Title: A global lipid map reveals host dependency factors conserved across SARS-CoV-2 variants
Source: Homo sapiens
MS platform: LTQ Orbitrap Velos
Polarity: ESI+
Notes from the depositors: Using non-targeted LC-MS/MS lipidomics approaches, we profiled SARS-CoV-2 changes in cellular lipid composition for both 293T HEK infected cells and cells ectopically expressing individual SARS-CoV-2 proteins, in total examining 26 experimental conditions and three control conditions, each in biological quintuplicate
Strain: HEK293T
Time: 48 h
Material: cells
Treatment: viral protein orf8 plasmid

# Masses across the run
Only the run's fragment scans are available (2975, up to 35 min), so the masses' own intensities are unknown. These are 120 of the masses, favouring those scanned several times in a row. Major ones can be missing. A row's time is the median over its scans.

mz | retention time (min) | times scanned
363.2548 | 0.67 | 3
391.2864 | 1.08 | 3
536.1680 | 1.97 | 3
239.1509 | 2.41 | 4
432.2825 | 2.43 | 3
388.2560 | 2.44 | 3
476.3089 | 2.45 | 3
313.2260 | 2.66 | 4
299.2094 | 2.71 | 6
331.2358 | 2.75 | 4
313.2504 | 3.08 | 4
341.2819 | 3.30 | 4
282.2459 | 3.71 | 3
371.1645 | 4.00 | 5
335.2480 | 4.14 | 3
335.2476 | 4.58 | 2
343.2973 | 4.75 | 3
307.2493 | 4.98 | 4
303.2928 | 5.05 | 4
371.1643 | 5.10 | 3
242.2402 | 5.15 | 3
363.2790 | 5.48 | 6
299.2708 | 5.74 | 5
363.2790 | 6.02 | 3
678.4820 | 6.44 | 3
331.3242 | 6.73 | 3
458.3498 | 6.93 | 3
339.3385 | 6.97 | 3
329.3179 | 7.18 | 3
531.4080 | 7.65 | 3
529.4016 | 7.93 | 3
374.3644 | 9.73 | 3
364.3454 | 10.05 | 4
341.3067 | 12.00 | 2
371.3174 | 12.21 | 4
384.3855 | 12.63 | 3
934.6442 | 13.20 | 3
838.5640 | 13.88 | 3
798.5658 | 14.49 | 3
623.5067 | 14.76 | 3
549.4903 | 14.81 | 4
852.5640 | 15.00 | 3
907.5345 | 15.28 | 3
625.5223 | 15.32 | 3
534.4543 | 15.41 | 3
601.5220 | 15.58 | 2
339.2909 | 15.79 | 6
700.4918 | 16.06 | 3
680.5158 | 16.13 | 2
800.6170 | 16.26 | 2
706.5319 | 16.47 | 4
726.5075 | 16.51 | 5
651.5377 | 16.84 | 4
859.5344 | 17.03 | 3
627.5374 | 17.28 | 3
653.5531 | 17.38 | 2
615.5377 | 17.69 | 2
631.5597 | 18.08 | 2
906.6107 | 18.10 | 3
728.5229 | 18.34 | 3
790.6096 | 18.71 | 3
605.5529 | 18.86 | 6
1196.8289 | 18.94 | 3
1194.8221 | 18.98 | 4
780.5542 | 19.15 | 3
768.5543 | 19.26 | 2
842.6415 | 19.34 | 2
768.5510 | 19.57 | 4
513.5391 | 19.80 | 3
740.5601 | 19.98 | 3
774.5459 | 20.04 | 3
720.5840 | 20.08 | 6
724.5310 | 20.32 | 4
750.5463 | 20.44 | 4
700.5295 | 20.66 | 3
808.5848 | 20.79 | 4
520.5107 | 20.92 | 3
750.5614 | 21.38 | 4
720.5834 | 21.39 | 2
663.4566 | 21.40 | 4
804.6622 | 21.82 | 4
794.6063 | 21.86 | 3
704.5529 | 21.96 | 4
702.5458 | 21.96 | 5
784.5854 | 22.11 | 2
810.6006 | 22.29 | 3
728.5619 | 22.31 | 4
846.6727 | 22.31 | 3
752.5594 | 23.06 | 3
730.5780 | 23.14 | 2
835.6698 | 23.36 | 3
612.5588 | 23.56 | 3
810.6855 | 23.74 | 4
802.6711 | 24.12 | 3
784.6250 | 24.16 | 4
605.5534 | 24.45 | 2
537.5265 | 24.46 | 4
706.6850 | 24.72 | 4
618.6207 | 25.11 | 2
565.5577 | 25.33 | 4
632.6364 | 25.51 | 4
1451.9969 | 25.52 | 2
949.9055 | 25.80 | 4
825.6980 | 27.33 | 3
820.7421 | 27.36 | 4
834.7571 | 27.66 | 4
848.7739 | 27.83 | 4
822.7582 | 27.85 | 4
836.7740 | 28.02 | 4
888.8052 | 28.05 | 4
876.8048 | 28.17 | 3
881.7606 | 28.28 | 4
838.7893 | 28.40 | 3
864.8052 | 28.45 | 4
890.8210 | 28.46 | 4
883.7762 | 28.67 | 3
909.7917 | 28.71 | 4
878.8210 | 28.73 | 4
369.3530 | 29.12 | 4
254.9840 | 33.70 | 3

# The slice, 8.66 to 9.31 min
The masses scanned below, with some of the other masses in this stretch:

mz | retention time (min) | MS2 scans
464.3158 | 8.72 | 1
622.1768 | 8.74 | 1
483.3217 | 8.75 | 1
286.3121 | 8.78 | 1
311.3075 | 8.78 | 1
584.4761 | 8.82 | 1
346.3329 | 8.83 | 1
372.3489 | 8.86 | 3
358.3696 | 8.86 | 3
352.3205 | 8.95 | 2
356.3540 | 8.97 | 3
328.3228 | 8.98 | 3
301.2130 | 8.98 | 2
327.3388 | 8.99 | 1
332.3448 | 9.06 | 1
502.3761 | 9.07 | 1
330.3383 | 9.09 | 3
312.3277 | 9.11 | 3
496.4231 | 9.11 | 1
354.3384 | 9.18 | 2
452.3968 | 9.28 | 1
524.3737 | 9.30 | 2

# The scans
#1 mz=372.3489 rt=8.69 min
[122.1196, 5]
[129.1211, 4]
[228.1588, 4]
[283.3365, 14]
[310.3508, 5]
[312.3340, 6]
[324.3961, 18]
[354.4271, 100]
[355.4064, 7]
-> Best ion formula, uncertain: C22H46NO3+. Some main peaks are unassigned, so the spectrum may be mixed.

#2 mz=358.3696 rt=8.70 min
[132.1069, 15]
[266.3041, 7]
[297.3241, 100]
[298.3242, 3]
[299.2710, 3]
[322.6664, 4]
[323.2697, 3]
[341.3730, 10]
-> Best ion formula, uncertain: C22H48NO2+. This scan alone may not settle the call. Some main peaks are unassigned, so the spectrum may be mixed.

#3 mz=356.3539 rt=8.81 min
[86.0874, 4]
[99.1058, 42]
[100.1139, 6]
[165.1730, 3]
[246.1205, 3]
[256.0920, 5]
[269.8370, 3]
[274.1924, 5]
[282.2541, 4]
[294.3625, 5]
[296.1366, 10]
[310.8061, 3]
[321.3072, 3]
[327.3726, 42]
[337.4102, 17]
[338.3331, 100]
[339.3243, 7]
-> Best ion formula, uncertain: C22H46NO2+. Some main peaks are unassigned, so the spectrum may be mixed.

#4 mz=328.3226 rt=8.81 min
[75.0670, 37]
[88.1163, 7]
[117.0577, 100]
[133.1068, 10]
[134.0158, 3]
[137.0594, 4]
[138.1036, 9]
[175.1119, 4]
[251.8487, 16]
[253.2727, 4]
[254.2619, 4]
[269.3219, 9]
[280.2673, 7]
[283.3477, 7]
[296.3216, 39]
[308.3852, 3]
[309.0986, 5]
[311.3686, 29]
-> Best ion formula, uncertain: C20H42NO2+.

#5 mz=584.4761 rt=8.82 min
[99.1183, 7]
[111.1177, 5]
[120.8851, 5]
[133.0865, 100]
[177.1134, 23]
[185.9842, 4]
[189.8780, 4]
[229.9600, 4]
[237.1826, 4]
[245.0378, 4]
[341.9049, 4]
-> Tentatively CCCCCCCCCCCCCCOCCOCCOCCOCCOCCOCCOCCOCCO or a related isomer (C30H62O9, [M+NH4]+).
Fragment ions:
  177.1134 = C8H17O4+
  133.0865 = C6H13O3+
  111.1177 = C8H15+
  99.1183 = C7H15+

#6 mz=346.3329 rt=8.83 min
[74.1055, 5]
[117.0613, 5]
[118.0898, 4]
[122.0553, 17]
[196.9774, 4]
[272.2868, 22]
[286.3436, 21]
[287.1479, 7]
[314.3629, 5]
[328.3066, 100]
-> Best ion formula, uncertain: C20H44NO3+. Some main peaks are unassigned, so the spectrum may be mixed.

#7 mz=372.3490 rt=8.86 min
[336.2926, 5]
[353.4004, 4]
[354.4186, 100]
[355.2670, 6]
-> Best ion formula, uncertain: C22H46NO3+. This scan alone may not settle the call. Some main peaks are unassigned, so the spectrum may be mixed.

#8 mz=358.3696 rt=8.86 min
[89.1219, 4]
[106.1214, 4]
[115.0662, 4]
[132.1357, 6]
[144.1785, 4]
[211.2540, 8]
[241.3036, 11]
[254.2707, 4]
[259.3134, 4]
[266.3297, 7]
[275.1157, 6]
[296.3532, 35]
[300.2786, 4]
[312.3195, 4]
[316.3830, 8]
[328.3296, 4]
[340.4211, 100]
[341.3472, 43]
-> Best ion formula, uncertain: C22H48NO2+.

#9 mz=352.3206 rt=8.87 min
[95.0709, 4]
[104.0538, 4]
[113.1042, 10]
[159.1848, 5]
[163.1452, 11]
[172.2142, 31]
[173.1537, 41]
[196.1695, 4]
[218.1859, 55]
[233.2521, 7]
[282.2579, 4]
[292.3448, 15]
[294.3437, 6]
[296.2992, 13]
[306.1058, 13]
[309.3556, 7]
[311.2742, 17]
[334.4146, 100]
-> Best ion formula, uncertain: C20H43NNaO2+. Another ion of the same compound would help confirm this. Some main peaks are unassigned, so the spectrum may be mixed.

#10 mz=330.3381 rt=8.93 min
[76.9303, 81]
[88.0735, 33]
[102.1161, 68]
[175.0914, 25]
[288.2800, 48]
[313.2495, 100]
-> Best ion formula, uncertain: C20H44NO2+. Some main peaks are unassigned, so the spectrum may be mixed.

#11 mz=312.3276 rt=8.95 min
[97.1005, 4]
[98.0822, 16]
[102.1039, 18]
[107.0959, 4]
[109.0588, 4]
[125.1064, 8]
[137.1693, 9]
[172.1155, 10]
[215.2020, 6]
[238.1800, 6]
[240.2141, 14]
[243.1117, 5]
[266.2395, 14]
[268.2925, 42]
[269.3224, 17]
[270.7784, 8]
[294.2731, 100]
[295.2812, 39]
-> Best ion formula, uncertain: C20H42NO+. This scan alone may not settle the call. Some main peaks are unassigned, so the spectrum may be mixed.

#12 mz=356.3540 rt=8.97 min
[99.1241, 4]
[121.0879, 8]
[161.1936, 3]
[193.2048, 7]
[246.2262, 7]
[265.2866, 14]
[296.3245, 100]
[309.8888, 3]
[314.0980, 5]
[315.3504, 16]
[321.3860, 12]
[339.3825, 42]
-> Composition C22H46NO2+; not identified further. Some main peaks are unassigned, so the spectrum may be mixed.

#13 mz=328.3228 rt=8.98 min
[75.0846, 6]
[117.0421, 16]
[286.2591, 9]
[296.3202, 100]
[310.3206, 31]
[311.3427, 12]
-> Best ion formula, uncertain: C20H42NO2+. Some main peaks are unassigned, so the spectrum may be mixed.

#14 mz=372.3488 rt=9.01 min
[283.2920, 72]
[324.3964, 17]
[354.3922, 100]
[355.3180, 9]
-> Best ion formula, uncertain: C22H46NO3+. Some main peaks are unassigned, so the spectrum may be mixed.

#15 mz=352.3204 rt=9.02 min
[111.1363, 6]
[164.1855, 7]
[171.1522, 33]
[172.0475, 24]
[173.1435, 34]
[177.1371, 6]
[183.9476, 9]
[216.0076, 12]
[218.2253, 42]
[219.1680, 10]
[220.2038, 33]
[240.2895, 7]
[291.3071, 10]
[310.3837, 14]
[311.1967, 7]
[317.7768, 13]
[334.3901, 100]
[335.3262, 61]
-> Best ion formula, uncertain: C20H43NNaO2+. Another ion of the same compound would help confirm this. Some main peaks are unassigned, so the spectrum may be mixed.

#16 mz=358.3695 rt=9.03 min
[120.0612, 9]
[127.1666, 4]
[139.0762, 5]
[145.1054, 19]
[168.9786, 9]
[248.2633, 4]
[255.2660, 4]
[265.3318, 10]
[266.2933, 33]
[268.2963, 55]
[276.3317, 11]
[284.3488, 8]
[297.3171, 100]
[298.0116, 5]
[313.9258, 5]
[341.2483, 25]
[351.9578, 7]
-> Composition C22H48NO2+; not identified further. Some main peaks are unassigned, so the spectrum may be mixed.

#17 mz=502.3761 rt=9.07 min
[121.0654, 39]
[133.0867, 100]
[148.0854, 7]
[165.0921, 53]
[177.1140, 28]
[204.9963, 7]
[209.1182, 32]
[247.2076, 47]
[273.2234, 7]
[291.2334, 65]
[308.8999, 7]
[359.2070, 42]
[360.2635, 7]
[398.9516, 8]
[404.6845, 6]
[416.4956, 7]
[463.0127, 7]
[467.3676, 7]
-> Tentatively CCCCCCCCCc1ccc(OCCOCCOCCOCCOCCOCCO)cc1 or a related isomer (C27H48O7, [M+NH4]+).
Ranked candidates for C27H48O7 [M+NH4]+:
  CCCCCCCCCc1ccc(OCCOCCOCCOCCOCCOCCO)cc1: 37%
  CCCCCCC(C)(C)c1ccc(OCCOCCOCCOCCOCCOCCO)cc1: 29%
  CCC(C)CCC(CC)c1ccc(OCCOCCOCCOCCOCCOCCO)cc1: 4%
  other: 30%
Fragment ions:
  359.2070 = C18H31O7+
  273.2234 = C19H29O+
  247.2076 = C17H27O+
  209.1182 = C12H17O3+
  165.0921 = C10H13O2+
  121.0654 = C8H9O+

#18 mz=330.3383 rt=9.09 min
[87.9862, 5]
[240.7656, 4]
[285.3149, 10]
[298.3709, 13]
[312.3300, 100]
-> Best ion formula, uncertain: C20H44NO2+.

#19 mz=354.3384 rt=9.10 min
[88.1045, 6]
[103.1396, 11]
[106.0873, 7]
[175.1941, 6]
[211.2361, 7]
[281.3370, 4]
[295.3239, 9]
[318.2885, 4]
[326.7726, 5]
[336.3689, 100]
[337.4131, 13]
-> Best ion formula, uncertain: C22H44NO2+. Some main peaks are unassigned, so the spectrum may be mixed.

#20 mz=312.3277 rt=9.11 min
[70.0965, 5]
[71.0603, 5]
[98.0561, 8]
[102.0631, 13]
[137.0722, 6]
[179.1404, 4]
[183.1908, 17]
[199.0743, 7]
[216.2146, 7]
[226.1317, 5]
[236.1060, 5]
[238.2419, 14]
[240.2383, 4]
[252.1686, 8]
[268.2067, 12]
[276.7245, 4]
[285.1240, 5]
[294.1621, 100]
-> Best ion formula, uncertain: C20H42NO+. This scan alone may not settle the call. Some main peaks are unassigned, so the spectrum may be mixed.

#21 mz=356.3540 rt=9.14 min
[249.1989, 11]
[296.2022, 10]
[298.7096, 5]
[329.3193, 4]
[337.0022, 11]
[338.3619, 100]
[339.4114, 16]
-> Composition C22H46NO2+; not identified further. Some main peaks are unassigned, so the spectrum may be mixed.

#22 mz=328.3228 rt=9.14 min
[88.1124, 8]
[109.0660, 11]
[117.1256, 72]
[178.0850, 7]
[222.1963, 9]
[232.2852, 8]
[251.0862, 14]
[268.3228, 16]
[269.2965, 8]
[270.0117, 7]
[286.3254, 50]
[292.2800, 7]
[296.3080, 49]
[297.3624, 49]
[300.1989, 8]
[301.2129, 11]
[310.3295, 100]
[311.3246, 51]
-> Best ion formula, uncertain: C20H42NO2+. Some main peaks are unassigned, so the spectrum may be mixed.

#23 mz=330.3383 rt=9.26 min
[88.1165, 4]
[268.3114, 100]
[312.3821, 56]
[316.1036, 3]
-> Best ion formula, uncertain: C20H44NO2+.

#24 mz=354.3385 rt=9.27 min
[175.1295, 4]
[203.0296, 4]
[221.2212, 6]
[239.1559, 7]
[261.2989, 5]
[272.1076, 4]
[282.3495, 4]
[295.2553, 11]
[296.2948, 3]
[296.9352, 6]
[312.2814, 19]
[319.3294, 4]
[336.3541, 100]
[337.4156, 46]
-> Best ion formula, uncertain: C22H44NO2+. This scan alone may not settle the call. Some main peaks are unassigned, so the spectrum may be mixed.

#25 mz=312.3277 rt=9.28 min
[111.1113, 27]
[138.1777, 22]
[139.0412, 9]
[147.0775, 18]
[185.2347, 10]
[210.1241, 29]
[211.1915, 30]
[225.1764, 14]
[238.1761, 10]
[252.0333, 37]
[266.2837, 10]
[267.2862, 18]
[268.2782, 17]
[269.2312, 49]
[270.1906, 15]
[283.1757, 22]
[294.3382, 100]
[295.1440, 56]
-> Best ion formula, uncertain: C20H42NO+. This scan alone may not settle the call. Some main peaks are unassigned, so the spectrum may be mixed.

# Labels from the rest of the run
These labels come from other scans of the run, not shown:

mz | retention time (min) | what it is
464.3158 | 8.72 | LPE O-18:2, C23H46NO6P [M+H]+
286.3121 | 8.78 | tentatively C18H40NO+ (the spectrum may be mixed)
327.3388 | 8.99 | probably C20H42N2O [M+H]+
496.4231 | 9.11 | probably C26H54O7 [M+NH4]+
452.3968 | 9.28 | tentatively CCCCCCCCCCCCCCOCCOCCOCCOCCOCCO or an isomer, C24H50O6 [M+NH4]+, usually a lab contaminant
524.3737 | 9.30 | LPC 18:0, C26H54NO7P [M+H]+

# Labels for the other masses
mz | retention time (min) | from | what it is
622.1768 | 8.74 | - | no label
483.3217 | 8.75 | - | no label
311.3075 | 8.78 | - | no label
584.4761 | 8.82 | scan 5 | tentatively CCCCCCCCCCCCCCOCCOCCOCCOCCOCCOCCOCCOCCO or an isomer, C30H62O9 [M+NH4]+, usually a lab contaminant
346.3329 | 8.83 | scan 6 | tentatively C20H44NO3+ (the spectrum may be mixed)
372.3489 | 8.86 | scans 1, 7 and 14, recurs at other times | tentatively C22H46NO3+ (the spectrum may be mixed) (perhaps background, or a peak's tail)
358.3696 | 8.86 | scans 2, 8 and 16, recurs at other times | tentatively C22H48NO2+ (the spectrum may be mixed) (perhaps background, or a peak's tail)
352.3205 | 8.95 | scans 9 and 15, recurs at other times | tentatively C20H43NNaO2+ (the spectrum may be mixed) (perhaps background, or a peak's tail)
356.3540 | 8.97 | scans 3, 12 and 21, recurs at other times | tentatively C22H46NO2+ (the spectrum may be mixed) (perhaps background, or a peak's tail)
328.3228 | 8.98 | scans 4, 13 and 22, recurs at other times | tentatively C20H42NO2+ (perhaps background, or a peak's tail)
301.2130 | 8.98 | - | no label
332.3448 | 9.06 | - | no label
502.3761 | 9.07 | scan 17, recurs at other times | tentatively CCCCCCCCCc1ccc(OCCOCCOCCOCCOCCOCCO)cc1 or an isomer, C27H48O7 [M+NH4]+, usually a lab contaminant (perhaps background, or a peak's tail)
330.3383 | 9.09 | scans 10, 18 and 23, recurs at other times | tentatively C20H44NO2+ (the spectrum may be mixed) (perhaps background, or a peak's tail)
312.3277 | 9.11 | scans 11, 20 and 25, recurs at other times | tentatively C20H42NO+ (the spectrum may be mixed) (perhaps background, or a peak's tail)
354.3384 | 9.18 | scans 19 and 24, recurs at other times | tentatively C22H44NO2+ (the spectrum may be mixed) (perhaps background, or a peak's tail)